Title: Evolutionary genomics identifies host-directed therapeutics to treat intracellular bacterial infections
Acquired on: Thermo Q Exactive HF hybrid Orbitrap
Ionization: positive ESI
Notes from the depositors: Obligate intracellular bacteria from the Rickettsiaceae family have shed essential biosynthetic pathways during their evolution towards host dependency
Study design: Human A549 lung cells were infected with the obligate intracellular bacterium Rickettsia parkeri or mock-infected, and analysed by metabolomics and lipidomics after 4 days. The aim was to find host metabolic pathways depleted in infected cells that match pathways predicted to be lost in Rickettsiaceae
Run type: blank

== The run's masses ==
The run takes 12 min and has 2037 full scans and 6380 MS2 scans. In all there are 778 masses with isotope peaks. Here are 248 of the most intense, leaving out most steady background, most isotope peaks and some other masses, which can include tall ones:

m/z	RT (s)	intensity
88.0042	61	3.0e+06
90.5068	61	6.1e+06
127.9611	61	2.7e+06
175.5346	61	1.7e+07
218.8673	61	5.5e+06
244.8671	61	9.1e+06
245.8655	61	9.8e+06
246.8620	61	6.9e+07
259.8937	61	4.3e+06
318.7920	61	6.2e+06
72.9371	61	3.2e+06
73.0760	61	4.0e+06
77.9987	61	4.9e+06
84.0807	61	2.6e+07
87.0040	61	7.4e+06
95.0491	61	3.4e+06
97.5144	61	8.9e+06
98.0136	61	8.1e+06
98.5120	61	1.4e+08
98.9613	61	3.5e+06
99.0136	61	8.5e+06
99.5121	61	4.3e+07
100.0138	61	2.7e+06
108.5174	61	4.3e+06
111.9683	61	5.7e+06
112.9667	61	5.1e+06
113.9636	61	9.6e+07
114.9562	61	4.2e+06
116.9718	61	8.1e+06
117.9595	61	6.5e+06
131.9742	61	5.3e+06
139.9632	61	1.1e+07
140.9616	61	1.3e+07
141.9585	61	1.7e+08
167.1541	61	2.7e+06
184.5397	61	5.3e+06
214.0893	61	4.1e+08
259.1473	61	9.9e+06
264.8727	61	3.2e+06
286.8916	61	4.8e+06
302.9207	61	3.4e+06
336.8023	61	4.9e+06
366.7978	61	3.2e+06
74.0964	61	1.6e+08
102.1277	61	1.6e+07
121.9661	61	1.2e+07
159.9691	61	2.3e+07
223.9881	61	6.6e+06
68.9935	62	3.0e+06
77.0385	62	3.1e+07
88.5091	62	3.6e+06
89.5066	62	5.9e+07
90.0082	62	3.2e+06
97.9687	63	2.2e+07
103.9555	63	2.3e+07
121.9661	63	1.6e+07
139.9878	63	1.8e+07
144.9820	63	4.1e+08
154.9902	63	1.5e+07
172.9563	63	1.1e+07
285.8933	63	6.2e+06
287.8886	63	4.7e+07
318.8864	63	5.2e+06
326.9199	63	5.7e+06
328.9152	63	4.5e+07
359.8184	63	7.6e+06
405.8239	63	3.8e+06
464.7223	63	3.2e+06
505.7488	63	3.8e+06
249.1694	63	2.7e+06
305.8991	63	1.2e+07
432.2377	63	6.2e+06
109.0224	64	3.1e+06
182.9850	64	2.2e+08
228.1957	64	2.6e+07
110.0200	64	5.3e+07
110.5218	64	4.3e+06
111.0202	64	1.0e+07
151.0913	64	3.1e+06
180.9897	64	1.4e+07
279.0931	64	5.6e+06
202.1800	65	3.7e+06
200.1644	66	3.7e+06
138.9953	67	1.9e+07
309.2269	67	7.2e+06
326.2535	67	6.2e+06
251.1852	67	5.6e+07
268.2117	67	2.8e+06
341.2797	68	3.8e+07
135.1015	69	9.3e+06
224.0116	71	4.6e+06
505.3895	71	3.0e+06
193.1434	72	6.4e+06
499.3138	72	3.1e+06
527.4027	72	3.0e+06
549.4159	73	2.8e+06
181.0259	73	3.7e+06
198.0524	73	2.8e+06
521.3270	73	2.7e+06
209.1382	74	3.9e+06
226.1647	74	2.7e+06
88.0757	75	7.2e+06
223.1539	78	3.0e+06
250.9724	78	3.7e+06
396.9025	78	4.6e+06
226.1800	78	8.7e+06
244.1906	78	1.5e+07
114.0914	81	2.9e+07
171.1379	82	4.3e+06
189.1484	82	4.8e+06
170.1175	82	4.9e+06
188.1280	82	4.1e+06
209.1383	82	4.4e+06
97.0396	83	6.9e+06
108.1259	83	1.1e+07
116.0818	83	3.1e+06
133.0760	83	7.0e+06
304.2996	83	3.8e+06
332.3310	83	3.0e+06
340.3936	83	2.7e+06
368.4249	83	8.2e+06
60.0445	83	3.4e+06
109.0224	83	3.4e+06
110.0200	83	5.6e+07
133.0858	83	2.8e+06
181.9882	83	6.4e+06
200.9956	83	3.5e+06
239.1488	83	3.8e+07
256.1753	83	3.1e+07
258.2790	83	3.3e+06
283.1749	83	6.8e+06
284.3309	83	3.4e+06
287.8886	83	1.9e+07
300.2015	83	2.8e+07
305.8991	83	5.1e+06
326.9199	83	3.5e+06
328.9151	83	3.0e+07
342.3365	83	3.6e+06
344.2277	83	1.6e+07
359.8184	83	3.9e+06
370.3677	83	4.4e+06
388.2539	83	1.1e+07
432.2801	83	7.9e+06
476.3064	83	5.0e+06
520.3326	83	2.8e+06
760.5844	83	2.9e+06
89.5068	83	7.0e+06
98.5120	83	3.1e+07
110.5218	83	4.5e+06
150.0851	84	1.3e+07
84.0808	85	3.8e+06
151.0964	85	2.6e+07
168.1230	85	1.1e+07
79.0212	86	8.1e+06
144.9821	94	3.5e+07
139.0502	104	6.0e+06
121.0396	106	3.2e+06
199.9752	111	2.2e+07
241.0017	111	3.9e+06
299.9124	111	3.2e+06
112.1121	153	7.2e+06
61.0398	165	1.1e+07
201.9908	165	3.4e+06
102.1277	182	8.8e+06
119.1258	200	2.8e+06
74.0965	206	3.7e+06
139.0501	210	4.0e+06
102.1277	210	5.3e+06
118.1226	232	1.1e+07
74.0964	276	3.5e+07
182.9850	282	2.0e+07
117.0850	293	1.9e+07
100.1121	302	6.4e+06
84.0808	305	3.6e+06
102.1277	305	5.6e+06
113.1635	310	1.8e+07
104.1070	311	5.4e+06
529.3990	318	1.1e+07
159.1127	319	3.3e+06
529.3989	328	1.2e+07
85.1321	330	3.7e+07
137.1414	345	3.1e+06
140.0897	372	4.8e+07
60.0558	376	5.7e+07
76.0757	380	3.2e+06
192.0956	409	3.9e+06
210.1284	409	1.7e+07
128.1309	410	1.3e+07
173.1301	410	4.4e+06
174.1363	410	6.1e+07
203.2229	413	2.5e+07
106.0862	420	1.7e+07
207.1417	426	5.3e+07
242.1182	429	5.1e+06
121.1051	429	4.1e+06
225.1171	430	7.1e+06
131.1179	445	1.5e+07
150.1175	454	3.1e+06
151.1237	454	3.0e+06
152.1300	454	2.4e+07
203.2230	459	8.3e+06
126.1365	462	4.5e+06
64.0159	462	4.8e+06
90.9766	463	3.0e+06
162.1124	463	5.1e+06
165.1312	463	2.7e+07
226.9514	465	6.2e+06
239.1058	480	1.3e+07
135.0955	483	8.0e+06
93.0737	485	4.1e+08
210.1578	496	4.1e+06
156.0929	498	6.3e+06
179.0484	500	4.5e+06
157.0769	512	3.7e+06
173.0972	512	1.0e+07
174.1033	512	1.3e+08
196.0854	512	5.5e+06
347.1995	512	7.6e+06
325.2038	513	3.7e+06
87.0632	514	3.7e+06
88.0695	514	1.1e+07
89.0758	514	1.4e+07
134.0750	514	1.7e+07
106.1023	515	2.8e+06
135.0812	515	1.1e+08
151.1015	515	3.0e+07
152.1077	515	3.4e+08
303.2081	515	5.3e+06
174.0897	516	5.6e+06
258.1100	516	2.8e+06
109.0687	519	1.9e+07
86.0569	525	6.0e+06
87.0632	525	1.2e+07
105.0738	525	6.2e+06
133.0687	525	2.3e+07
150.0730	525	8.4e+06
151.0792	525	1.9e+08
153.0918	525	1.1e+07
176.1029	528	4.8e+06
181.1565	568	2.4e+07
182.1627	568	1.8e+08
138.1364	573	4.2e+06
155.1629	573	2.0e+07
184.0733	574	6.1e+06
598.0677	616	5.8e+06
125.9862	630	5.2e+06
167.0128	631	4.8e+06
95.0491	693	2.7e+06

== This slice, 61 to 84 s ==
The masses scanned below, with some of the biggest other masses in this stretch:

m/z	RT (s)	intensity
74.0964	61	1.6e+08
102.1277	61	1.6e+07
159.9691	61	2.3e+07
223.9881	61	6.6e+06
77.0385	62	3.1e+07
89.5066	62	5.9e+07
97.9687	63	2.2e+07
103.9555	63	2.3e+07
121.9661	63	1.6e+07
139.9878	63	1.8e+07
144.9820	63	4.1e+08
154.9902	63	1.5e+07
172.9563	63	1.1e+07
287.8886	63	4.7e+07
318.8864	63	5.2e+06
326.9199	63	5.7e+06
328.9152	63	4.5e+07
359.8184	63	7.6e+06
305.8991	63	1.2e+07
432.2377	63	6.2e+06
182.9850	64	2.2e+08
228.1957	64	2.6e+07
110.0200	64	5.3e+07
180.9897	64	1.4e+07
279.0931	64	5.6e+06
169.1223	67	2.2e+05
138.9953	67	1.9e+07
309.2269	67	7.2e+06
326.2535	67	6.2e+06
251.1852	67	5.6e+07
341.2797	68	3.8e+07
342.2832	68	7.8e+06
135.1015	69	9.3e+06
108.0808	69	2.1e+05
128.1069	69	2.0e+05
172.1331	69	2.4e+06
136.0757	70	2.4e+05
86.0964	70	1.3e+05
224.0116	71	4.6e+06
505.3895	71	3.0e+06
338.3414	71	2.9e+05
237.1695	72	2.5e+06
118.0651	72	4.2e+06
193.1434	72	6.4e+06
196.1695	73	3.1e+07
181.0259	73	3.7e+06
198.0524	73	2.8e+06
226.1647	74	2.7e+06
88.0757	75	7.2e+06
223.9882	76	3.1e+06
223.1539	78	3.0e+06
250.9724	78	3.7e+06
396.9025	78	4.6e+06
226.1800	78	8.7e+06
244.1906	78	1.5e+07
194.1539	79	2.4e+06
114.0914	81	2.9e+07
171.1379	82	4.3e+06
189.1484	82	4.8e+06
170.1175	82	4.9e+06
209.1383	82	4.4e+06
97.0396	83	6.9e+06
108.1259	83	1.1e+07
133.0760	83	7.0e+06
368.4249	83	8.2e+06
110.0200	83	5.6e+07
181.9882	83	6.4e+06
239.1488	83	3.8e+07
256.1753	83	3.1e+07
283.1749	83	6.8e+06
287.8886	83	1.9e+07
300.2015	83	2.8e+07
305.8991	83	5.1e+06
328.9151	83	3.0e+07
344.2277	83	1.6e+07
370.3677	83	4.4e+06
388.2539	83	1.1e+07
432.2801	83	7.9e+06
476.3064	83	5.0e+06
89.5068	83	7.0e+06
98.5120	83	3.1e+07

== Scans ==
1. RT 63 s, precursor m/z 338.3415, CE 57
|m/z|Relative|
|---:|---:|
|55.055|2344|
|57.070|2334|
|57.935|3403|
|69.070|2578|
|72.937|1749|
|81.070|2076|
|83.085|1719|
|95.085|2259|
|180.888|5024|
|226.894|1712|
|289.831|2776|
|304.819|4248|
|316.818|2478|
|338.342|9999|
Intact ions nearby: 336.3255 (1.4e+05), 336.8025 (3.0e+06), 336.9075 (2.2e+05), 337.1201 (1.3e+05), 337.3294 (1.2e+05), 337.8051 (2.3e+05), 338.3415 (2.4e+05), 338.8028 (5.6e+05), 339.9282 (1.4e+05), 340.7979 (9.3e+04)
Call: Ion formula C22H44NO+; adduct and structure open. This scan alone may not settle the call. The spectrum may be mixed.

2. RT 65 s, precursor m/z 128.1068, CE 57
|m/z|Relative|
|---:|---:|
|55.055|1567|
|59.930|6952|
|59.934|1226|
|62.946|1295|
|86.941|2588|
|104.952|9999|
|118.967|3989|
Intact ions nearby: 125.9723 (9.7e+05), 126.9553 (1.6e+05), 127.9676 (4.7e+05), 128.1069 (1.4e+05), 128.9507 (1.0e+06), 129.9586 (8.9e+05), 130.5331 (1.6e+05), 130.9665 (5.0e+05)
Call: Ion formula C7H14NO+; adduct and structure open. Much of the strong signal is not assigned to this ion. The spectrum may be mixed.

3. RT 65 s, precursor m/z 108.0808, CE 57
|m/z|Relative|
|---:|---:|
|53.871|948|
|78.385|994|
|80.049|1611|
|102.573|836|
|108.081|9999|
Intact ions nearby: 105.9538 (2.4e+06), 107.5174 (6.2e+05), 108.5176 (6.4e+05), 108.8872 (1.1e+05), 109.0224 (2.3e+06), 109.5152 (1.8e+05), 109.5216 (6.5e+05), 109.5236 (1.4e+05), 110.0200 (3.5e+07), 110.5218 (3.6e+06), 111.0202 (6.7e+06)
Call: Ion formula C7H10N+; adduct and structure open. This scan alone may not settle the call.

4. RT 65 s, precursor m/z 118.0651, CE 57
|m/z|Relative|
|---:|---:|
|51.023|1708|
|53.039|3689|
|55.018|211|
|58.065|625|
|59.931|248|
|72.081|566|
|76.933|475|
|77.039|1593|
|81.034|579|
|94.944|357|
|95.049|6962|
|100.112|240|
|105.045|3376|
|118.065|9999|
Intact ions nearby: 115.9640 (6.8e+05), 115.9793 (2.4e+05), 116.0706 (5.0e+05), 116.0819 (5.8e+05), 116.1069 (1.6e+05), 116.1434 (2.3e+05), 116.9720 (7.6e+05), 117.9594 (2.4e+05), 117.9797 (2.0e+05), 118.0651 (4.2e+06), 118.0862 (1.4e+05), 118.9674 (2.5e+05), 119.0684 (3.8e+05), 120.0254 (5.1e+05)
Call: Ion formula C8H8N+; adduct and structure open.

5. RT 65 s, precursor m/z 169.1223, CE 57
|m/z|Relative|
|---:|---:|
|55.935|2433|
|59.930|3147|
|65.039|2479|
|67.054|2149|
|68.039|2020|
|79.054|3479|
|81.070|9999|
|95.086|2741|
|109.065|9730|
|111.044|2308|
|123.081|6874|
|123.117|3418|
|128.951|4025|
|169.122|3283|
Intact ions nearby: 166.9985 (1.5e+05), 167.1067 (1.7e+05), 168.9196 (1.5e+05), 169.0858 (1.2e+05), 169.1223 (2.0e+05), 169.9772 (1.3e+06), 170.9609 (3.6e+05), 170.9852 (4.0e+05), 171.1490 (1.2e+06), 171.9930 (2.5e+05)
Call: Ion C10H17O2+, likely [M+H]+ of C10H16O2; structure open.
Peak formulas, by exact mass:
- 65.039 C5H5+
- 67.054 C5H7+
- 79.054 C6H7+ (C4H10O2 lost)
- 81.070 C6H9+ (C4H8O2 lost)
- 95.086 C7H11+ (C3H6O2 lost)
- 109.065 C7H9O+ (C3H8O lost)
- 111.044 C6H7O2+ (C4H10 lost)
- 123.081 C8H11O+ (C2H6O lost)
- 123.117 C9H15+ (CH2O2 lost)
- 169.122 precursor

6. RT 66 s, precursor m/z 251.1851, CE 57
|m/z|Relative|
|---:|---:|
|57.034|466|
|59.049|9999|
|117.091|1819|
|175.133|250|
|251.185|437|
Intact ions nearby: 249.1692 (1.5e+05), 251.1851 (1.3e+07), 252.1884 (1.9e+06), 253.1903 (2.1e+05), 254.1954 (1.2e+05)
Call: Tentatively Tetrapropylene glycol, CC(O)COC(C)COC(C)COC(C)CO (C12H26O5, [M+H]+). Class: Organooxygen compounds.
Candidates for C12H26O5 [M+H]+, with the chance of each:
- Tetrapropylene glycol, CC(O)COC(C)COC(C)COC(C)CO: 54%
- CC(O)COCC(C)OC(C)COCC(C)O: 7%
- 1-[2-[2-(2-hydroxypropoxy)propoxy]propoxy]propan-2-ol, CC(O)COCC(C)OCC(C)OCC(C)O: 6%
- 3-[3-[3-(3-hydroxypropoxy)propoxy]propoxy]propan-1-ol, OCCCOCCCOCCCOCCCO: 4%
- not listed: 29%
Peak formulas, by exact mass:
- 57.034 C3H5O+
- 59.049 C3H7O+
- 117.091 C6H13O2+
- 251.185 precursor

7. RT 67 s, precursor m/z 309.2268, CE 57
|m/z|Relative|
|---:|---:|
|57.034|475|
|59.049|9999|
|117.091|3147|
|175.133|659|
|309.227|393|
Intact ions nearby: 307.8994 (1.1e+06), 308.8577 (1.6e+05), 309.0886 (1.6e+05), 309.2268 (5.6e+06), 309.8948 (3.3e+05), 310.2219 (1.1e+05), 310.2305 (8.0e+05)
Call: Ion formula C15H33O6+; adduct and structure open. Class: Organooxygen compounds.
Peak formulas, by exact mass:
- 57.034 C3H5O+
- 59.049 C3H7O+
- 117.091 C6H13O2+
- 175.133 C9H19O3+
- 309.227 precursor

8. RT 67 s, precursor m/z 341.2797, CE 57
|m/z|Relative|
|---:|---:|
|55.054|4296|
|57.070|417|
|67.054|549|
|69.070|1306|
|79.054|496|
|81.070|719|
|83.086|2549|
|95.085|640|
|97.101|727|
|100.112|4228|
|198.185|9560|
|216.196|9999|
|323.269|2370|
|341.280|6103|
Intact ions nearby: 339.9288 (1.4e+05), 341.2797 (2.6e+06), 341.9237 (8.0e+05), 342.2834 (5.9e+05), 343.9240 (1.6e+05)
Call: [M+H]+ of CUDA (internal standard) (C19H36N2O3); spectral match. O=C(O)CCCCCCCCCCCN=C(O)NC1CCCCC1 The spectrum does not place double bonds or branches. Class: Fatty Acyls.
Peak formulas, by exact mass:
- 55.054 C4H7+
- 57.070 C4H9+
- 67.054 C5H7+
- 69.070 C5H9+
- 79.054 C6H7+
- 81.070 C6H9+
- 83.086 C6H11+
- 95.085 C7H11+
- 97.101 C7H13+
- 100.112 C6H14N+
- 198.185 C12H24NO+
- 216.196 C12H26NO2+
- 323.269 C19H35N2O2+ (H2O lost)
- 341.280 precursor

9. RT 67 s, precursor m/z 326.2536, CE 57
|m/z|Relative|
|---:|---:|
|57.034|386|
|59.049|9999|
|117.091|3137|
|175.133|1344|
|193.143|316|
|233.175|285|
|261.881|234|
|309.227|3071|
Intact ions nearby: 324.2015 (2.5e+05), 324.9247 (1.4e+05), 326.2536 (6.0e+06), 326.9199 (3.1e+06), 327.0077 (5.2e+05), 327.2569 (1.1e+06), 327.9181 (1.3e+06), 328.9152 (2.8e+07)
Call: [M+NH4]+ of C15H32O6, probably PPG (5), CC(O)COC(C)COC(C)COC(C)COC(C)CO.
Candidates for C15H32O6 [M+NH4]+, with the chance of each:
- PPG (5), CC(O)COC(C)COC(C)COC(C)COC(C)CO: 70%
- OCCCOCCCOCCCOCCCOCCCO: 9%
- CC(O)COCC(C)OC(C)COCC(C)OC(C)CO: 3%
- not listed: 18%
Peak formulas, by exact mass:
- 59.049 C3H7O+
- 117.091 C6H13O2+
- 175.133 C9H19O3+
- 309.227 C15H33O6+ (NH3 lost)

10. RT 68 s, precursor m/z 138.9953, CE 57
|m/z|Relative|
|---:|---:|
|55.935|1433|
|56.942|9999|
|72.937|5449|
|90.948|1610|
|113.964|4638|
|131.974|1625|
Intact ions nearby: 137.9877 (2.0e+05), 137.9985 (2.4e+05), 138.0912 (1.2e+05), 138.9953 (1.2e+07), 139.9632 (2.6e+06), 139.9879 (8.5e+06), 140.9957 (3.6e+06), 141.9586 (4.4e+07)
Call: Likely inorganic or metal-containing ion.

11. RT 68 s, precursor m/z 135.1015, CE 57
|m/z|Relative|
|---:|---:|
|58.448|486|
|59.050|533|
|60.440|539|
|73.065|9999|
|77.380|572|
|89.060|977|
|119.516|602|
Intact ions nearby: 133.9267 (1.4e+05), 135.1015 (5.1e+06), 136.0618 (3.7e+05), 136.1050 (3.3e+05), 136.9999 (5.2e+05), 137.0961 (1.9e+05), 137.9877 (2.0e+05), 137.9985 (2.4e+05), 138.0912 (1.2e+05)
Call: [M+H]+ of C6H14O3, probably 2-(2-Ethoxyethoxy)ethanol, CCOCCOCCO. Class: Organooxygen compounds.
Candidates for C6H14O3 [M+H]+, with the chance of each:
- 2-(2-Ethoxyethoxy)ethanol, CCOCCOCCO: 80%
- not listed: 20%
Peak formulas, by exact mass:
- 59.050 C3H7O+ (C3H8O2 lost)
- 73.065 C4H9O+ (C2H6O2 lost)
- 89.060 C4H9O2+ (C2H6O lost)

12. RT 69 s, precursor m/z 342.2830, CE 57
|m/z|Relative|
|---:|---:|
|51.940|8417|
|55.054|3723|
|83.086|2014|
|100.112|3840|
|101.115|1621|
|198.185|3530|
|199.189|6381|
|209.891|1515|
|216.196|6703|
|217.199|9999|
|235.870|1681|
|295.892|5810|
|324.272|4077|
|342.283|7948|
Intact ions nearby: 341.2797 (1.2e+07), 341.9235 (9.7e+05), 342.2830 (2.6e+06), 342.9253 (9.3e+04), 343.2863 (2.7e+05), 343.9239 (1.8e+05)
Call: Ion formula C19H37N2O3+; adduct and structure open. What was isolated is the M+1 isotope of that ion.

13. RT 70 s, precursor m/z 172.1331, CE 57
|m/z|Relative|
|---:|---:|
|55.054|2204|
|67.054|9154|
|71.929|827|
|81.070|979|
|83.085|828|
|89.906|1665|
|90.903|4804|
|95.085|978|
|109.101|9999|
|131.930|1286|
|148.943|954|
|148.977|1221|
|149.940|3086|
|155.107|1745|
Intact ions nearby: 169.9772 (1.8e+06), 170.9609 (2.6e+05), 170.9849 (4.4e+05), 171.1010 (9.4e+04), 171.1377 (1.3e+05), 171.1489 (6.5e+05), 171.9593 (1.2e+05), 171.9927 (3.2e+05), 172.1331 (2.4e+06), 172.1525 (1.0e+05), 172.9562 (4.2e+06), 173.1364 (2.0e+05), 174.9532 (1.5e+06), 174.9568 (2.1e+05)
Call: Ion formula C9H18NO2+; adduct and structure open.
Peak formulas, by exact mass:
- 55.054 C4H7+
- 67.054 C5H7+
- 81.070 C6H9+ (C3H9NO2 lost)
- 83.085 C6H11+ (C3H7NO2 lost)
- 95.085 C7H11+ (C2H7NO2 lost)
- 109.101 C8H13+ (CH5NO2 lost)
- 155.107 C9H15O2+ (NH3 lost)

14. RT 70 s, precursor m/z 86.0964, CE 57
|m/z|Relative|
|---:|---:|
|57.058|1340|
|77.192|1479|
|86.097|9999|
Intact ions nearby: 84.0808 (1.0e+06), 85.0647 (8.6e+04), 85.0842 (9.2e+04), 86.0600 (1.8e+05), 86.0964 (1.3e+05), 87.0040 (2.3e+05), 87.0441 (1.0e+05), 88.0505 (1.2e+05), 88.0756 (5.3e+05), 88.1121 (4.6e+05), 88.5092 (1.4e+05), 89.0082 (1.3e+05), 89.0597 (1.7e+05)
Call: Ion formula C5H12N+; adduct and structure open. This scan alone may not settle the call. The spectrum may be mixed.

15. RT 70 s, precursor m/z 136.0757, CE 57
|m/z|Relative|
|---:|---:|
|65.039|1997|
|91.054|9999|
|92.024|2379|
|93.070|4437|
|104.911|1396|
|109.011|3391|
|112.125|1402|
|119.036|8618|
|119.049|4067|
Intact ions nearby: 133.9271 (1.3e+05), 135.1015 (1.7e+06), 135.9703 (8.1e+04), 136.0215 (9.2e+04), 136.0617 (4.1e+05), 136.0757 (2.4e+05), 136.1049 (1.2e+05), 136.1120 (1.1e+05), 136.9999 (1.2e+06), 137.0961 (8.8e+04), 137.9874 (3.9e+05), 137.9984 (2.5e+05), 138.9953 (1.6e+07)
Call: Ion formula C8H10NO+; adduct and structure open.
Peak formulas, by exact mass:
- 65.039 C5H5+ (C3H5NO lost)
- 91.054 C7H7+ (CH3NO lost)
- 93.070 C7H9+ (HNCO lost)
- 119.049 C8H7O+ (NH3 lost)

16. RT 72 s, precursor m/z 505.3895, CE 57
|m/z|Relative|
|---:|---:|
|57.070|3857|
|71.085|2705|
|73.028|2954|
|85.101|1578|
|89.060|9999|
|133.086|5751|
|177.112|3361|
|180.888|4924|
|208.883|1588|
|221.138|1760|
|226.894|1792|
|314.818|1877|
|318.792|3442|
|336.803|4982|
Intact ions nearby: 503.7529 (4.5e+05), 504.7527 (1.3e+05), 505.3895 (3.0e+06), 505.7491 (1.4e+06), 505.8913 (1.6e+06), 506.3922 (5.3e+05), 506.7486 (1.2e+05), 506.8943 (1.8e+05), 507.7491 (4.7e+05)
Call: Likely multiply charged ion. Another ion of the same compound would help confirm this.

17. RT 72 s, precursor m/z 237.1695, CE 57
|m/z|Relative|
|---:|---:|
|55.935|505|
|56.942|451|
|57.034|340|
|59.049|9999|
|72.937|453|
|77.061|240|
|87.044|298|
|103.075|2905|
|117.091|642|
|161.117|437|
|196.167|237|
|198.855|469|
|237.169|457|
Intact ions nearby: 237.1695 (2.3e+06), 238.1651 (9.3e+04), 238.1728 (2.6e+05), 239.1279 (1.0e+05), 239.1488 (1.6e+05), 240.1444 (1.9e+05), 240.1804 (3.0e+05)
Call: Ion C11H25O5+, likely [M+H]+ of C11H24O5; structure open. Class: Organooxygen compounds.
Peak formulas, by exact mass:
- 59.049 C3H7O+
- 103.075 C5H11O2+
- 117.091 C6H13O2+
- 161.117 C8H17O3+ (C3H8O2 lost)
- 237.169 precursor

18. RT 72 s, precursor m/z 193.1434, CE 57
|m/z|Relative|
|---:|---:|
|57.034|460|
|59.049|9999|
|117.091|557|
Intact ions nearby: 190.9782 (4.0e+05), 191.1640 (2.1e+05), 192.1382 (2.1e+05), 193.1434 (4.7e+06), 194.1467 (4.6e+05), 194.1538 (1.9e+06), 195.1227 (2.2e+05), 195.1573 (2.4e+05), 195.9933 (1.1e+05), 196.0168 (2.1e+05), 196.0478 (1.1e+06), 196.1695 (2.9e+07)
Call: Ion C9H21O4+, likely [M+H]+ of C9H20O4; structure open. Class: Organooxygen compounds.
Candidates for C9H20O4 [M+H]+, with the chance of each:
- 2-[2-(2-hydroxypropoxy)propoxy]propan-1-ol, CC(O)COC(C)COC(C)CO: 21%
- 3-[3-(3-hydroxypropoxy)propoxy]propan-1-ol, OCCCOCCCOCCCO: 13%
- 1-[2-(2-hydroxypropoxy)propoxy]propan-2-ol, CC(O)COCC(C)OCC(C)O: 5%
- not listed: 61%
Peak formulas, by exact mass:
- 57.034 C3H5O+
- 59.049 C3H7O+
- 117.091 C6H13O2+ (C3H8O2 lost)

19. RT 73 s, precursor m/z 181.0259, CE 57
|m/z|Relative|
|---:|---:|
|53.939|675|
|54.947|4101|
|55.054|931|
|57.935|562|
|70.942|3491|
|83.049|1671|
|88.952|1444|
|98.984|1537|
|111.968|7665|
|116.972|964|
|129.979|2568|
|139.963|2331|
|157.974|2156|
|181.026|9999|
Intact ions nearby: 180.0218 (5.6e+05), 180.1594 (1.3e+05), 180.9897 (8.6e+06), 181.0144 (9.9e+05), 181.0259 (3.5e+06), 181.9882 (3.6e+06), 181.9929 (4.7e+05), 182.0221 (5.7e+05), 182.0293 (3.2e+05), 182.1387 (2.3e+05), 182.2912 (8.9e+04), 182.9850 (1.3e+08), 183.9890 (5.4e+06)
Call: Likely inorganic or metal-containing ion. The spectrum may be mixed.

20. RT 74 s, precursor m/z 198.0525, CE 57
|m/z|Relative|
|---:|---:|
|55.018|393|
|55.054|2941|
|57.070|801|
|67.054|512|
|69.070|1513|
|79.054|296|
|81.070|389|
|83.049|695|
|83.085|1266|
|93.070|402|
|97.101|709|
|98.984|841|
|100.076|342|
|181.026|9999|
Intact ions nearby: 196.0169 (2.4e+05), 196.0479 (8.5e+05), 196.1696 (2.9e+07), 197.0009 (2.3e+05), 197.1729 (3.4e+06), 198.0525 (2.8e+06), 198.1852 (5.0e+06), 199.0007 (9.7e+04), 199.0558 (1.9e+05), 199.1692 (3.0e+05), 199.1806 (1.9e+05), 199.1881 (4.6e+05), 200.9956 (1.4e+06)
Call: Ion formula C5H13NO5P+; adduct and structure open. Another ion of the same compound would help confirm this.
Peak formulas, by exact mass:
- 55.054 C4H7+
- 57.070 C4H9+
- 67.054 C5H7+
- 69.070 C5H9+
- 83.049 C5H7O+
- 98.984 H4O4P+ (C5H9NO lost)
- 181.026 C5H10O5P+ (NH3 lost)

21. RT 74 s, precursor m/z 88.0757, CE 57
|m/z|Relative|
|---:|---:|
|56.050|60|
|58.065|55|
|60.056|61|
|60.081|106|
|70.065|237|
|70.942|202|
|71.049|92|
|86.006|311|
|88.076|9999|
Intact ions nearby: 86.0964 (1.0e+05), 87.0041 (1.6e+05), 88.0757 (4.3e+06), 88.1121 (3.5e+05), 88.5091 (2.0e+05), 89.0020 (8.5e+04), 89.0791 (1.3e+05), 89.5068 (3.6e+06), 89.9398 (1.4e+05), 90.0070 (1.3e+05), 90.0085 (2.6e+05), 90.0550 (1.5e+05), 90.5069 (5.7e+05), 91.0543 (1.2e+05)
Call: Ion C4H10NO+, likely [M+H]+ of C4H9NO; structure open.

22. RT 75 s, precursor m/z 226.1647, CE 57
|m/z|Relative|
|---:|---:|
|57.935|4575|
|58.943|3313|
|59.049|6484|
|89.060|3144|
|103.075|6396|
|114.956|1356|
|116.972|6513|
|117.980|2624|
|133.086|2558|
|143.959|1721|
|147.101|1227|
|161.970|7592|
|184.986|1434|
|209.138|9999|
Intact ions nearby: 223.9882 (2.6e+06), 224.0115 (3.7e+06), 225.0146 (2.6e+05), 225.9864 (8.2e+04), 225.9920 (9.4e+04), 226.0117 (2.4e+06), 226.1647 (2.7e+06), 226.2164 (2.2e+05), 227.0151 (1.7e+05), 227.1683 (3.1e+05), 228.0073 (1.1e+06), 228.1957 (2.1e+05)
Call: [M+NH4]+ of C9H20O5, probably COCCOCCOCCOCCO. The spectrum may be mixed.

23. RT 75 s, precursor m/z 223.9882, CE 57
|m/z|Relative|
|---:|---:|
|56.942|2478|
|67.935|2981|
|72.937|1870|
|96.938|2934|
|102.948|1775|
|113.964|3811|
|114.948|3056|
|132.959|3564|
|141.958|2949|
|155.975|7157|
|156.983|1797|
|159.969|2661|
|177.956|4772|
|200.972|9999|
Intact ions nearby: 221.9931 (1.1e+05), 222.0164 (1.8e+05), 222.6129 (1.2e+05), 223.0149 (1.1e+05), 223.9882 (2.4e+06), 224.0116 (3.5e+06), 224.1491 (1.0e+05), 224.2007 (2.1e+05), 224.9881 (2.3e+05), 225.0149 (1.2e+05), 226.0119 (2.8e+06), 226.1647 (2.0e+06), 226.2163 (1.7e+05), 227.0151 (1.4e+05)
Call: Likely inorganic or metal-containing ion. The spectrum may be mixed.

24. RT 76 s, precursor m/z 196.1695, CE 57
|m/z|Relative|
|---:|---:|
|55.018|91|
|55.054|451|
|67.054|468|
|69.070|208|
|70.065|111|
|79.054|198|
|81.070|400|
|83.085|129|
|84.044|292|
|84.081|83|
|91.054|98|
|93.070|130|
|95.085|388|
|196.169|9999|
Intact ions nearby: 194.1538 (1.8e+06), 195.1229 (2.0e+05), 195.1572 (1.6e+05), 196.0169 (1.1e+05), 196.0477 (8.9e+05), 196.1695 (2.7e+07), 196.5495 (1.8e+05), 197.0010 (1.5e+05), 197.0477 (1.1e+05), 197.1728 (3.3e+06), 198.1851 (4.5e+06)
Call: Ion C12H22NO+, likely [M+H]+ of C12H21NO; structure open.
Candidates for C12H21NO [M+H]+, with the chance of each:
- 5-[(E)-oct-1-enyl]pyrrolidin-2-one, CCCCCCC=CC1CCC(=O)N1: 16%
- not listed: 84%
Peak formulas, by exact mass:
- 55.018 C3H3O+
- 55.054 C4H7+
- 67.054 C5H7+
- 69.070 C5H9+
- 70.065 C4H8N+
- 79.054 C6H7+
- 81.070 C6H9+
- 83.085 C6H11+
- 84.044 C4H6NO+
- 84.081 C5H10N+
- 91.054 C7H7+
- 93.070 C7H9+
- 95.085 C7H11+
- 196.169 precursor

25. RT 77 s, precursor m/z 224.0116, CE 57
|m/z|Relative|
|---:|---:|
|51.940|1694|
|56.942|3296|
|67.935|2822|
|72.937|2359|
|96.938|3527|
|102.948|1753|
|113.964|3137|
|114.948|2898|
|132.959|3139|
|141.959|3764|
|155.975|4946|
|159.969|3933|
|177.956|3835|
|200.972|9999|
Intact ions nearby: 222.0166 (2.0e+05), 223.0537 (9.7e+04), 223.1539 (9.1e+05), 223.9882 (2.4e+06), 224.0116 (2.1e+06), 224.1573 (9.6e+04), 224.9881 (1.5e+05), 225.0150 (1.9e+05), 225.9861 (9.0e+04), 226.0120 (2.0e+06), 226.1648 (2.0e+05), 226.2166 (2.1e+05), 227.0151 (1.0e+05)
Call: Likely inorganic or metal-containing ion. The spectrum may be mixed.

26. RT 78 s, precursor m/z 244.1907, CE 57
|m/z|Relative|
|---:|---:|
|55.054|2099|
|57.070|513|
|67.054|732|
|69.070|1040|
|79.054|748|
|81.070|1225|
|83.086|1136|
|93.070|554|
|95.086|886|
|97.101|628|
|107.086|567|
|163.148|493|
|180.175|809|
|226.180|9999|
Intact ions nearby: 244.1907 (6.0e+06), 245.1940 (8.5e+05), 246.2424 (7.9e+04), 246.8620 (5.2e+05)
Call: Ion C13H26NO3+, likely [M+H]+ of C13H25NO3; structure open.
Candidates for C13H25NO3 [M+H]+, with the chance of each:
- 13-amino-13-oxotridecanoic acid, NC(=O)CCCCCCCCCCCC(=O)O (in silico): 21%
- not listed: 79%
Peak formulas, by exact mass:
- 55.054 C4H7+
- 57.070 C4H9+
- 67.054 C5H7+
- 69.070 C5H9+
- 79.054 C6H7+
- 81.070 C6H9+
- 83.086 C6H11+
- 93.070 C7H9+
- 95.086 C7H11+
- 97.101 C7H13+
- 107.086 C8H11+
- 163.148 C12H19+
- 180.175 C12H22N+ (CH2O2 + H2O lost)
- 226.180 C13H24NO2+ (H2O lost)

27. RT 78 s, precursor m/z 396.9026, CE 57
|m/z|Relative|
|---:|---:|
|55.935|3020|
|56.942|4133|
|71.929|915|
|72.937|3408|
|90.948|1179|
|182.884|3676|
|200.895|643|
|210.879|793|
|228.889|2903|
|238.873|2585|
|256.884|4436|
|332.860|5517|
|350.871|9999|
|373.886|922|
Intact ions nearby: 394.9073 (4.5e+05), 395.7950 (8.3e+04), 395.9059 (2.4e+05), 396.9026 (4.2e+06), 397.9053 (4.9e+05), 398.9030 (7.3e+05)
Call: Likely inorganic or metal-containing ion.

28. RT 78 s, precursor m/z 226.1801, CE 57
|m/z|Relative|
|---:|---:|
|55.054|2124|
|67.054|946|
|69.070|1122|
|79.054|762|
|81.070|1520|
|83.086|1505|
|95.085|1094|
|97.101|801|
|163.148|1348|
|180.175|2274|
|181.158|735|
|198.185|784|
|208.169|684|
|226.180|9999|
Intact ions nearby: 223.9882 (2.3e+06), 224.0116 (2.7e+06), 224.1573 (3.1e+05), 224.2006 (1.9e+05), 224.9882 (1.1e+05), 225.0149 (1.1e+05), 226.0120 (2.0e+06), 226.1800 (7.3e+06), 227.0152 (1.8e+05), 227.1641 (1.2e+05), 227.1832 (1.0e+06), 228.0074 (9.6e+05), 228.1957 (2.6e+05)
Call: Comes out with scan 26, and together they fit one molecule, C13H25NO3, as [M+H]+ there and [M+H-H2O]+ here. The ion is then C13H24NO2+.
Peak formulas, by exact mass:
- 55.054 C4H7+
- 67.054 C5H7+
- 69.070 C5H9+
- 79.054 C6H7+
- 81.070 C6H9+
- 83.086 C6H11+
- 95.085 C7H11+
- 97.101 C7H13+
- 163.148 C12H19+ (CH5NO2 lost)
- 180.175 C12H22N+ (CH2O2 lost)
- 181.158 C12H21O+ (CH3NO lost)
- 226.180 precursor

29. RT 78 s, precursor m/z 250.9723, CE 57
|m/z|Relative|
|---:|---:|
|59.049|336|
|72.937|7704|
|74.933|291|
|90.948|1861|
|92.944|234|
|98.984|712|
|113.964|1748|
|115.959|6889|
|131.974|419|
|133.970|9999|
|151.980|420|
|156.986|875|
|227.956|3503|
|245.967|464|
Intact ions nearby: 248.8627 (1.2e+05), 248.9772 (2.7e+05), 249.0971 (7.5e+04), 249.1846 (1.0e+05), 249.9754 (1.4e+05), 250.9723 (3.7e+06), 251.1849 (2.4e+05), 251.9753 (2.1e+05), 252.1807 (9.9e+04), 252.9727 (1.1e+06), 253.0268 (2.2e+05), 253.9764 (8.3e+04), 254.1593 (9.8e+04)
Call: Likely inorganic or metal-containing ion.

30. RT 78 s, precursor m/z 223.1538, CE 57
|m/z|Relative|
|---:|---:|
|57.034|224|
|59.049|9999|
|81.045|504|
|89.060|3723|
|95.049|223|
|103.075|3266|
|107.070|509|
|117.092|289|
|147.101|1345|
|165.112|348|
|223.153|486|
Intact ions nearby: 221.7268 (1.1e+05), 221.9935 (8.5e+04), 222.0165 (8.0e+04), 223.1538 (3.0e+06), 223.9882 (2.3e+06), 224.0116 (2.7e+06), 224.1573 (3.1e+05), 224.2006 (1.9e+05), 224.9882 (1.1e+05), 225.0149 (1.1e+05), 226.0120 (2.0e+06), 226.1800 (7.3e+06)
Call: Likely Tetraglyme, COCCOCCOCCOCCOC or a close isomer (C10H22O5, [M+H]+). Class: Organooxygen compounds.
Candidates for C10H22O5 [M+H]+, with the chance of each:
- Tetraglyme, COCCOCCOCCOCCOC: 39%
- CC(O)COC(C)COCCOCCO (in silico): 4%
- not listed: 57%
Peak formulas, by exact mass:
- 59.049 C3H7O+
- 89.060 C4H9O2+
- 103.075 C5H11O2+
- 107.070 C4H11O3+
- 147.101 C7H15O3+ (C3H8O2 lost)
- 223.153 precursor

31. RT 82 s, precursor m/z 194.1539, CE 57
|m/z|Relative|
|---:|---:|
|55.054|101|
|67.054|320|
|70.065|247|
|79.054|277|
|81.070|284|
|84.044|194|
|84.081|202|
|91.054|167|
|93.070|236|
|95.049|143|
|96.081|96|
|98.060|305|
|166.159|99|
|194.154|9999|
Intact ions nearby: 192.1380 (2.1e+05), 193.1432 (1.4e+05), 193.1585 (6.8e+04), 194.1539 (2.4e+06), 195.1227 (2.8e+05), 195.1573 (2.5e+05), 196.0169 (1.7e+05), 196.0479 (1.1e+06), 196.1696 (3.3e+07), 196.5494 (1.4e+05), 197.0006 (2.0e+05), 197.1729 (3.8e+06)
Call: Ion C12H20NO+, likely [M+H]+ of C12H19NO; structure open.
Candidates for C12H19NO [M+H]+, with the chance of each:
- 1-azatricyclo[7.3.1.05,13]tridecan-2-one, O=C1CCC2CCCC3CCCN1C32: 15%
- 4-methyl-9-azatricyclo[7.3.0.03,5]dodecan-8-one, CC1C2CCC(=O)N3CCCC3CC12: 6%
- C=CCC1CCCC(=O)N2CCCC12: 5%
- not listed: 74%
Peak formulas, by exact mass:
- 55.054 C4H7+
- 67.054 C5H7+
- 70.065 C4H8N+
- 79.054 C6H7+
- 81.070 C6H9+
- 84.044 C4H6NO+
- 84.081 C5H10N+
- 91.054 C7H7+
- 93.070 C7H9+
- 95.049 C6H7O+ (C6H13N lost)
- 96.081 C6H10N+ (C6H10O lost)
- 98.060 C5H8NO+ (C7H12 lost)
- 166.159 C11H20N+ (CO lost)
- 194.154 precursor

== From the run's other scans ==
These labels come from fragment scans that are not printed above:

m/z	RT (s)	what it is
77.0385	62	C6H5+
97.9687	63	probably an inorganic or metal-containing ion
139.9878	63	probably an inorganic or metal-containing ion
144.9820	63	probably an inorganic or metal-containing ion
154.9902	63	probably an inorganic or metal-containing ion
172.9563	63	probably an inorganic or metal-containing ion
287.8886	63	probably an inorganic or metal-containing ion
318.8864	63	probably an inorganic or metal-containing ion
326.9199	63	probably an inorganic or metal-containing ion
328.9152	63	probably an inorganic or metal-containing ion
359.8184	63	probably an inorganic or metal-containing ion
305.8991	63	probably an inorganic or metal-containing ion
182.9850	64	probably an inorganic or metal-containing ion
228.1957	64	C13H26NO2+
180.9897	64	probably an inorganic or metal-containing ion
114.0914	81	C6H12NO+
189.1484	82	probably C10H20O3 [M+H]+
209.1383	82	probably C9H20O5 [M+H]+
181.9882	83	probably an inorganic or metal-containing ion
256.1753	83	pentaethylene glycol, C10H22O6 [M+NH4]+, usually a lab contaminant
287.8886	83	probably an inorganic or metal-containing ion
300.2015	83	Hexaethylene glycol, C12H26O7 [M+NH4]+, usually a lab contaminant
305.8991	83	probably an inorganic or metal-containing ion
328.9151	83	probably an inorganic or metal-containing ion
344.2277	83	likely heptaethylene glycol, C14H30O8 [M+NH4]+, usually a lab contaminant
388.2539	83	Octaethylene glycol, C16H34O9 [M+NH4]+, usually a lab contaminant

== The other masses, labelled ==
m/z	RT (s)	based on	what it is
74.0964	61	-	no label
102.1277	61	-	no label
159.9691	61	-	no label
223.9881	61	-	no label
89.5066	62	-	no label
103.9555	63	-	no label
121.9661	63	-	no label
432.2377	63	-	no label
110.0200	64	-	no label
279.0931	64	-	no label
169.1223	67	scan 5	probably C10H16O2 [M+H]+
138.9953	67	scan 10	probably an inorganic or metal-containing ion
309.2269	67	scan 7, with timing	probably [M+H]+ of the molecule that gives 326.2535 (likely PPG (5)), usually a lab contaminant
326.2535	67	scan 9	likely PPG (5), C15H32O6 [M+NH4]+, usually a lab contaminant
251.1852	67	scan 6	tentatively Tetrapropylene glycol, C12H26O5 [M+H]+, usually a lab contaminant
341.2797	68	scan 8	putatively CUDA (internal standard) or an isomer, C19H36N2O3 [M+H]+, often an added standard
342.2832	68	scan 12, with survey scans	probably an isotope peak of 341.2797
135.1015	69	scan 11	likely 2-(2-Ethoxyethoxy)ethanol, C6H14O3 [M+H]+, usually a lab contaminant
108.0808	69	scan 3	probably C7H10N+
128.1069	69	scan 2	probably C7H14NO+ (the spectrum may be mixed)
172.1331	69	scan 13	C9H18NO2+
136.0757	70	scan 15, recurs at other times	C8H10NO+ (perhaps background, or a peak's tail)
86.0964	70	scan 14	probably C5H12N+ (the spectrum may be mixed)
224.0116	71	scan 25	probably an inorganic or metal-containing ion
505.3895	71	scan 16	probably a multiply charged ion, in a PEG-type series, so probably a contaminant
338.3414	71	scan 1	probably C22H44NO+ (the spectrum may be mixed)
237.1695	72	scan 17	probably C11H24O5 [M+H]+
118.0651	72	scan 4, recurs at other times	probably C8H8N+ (perhaps background, or a peak's tail)
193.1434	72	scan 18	probably C9H20O4 [M+H]+
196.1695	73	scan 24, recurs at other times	probably C12H21NO [M+H]+ (perhaps background, or a peak's tail)
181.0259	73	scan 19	probably an inorganic or metal-containing ion
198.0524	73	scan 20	probably C5H13NO5P+
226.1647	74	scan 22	likely COCCOCCOCCOCCO, C9H20O5 [M+NH4]+ (the spectrum may be mixed), usually a lab contaminant
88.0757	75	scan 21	probably C4H9NO [M+H]+
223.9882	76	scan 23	probably an inorganic or metal-containing ion
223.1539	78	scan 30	likely Tetraglyme or an isomer, C10H22O5 [M+H]+, usually a lab contaminant
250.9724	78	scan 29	probably an inorganic or metal-containing ion
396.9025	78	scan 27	probably an inorganic or metal-containing ion
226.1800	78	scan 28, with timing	probably [M+H-H2O]+ of the molecule that gives 244.1906 (C13H25NO3)
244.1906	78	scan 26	probably C13H25NO3 [M+H]+
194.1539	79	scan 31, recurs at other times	probably C12H19NO [M+H]+ (perhaps background, or a peak's tail)
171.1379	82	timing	probably [M+H-H2O]+ of the molecule that gives 189.1484 (C10H20O3)
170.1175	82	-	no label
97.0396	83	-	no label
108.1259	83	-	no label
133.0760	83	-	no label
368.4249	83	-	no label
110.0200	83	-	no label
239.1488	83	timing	probably [M+H]+ of the molecule that gives 256.1753 (pentaethylene glycol), usually a lab contaminant
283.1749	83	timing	probably [M+H]+ of the molecule that gives 300.2015 (Hexaethylene glycol), usually a lab contaminant
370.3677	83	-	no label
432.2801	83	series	probably an ethoxylated polymer, one of a series 44.026 Da apart in neutral mass
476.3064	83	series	probably an ethoxylated polymer, one of a series 44.026 Da apart in neutral mass
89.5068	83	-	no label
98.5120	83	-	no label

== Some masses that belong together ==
- At 67 s, 2 masses probably come from one molecule, likely PPG (5) (C15H32O6), usually a lab contaminant: 326.2535 [M+NH4]+ and 309.2269 [M+H]+.
- At 78 s, 2 masses probably come from one molecule, C13H25NO3: 244.1906 [M+H]+ and 226.1800 [M+H-H2O]+.
- At 82 s, 2 masses probably come from one molecule, C10H20O3: 189.1484 [M+H]+ and 171.1379 [M+H-H2O]+.
- At 83 s, 2 masses probably come from one molecule, pentaethylene glycol (C10H22O6), usually a lab contaminant: 256.1753 [M+NH4]+ and 239.1488 [M+H]+.
- At 83 s, 2 masses probably come from one molecule, Hexaethylene glycol (C12H26O7), usually a lab contaminant: 300.2015 [M+NH4]+ and 283.1749 [M+H]+.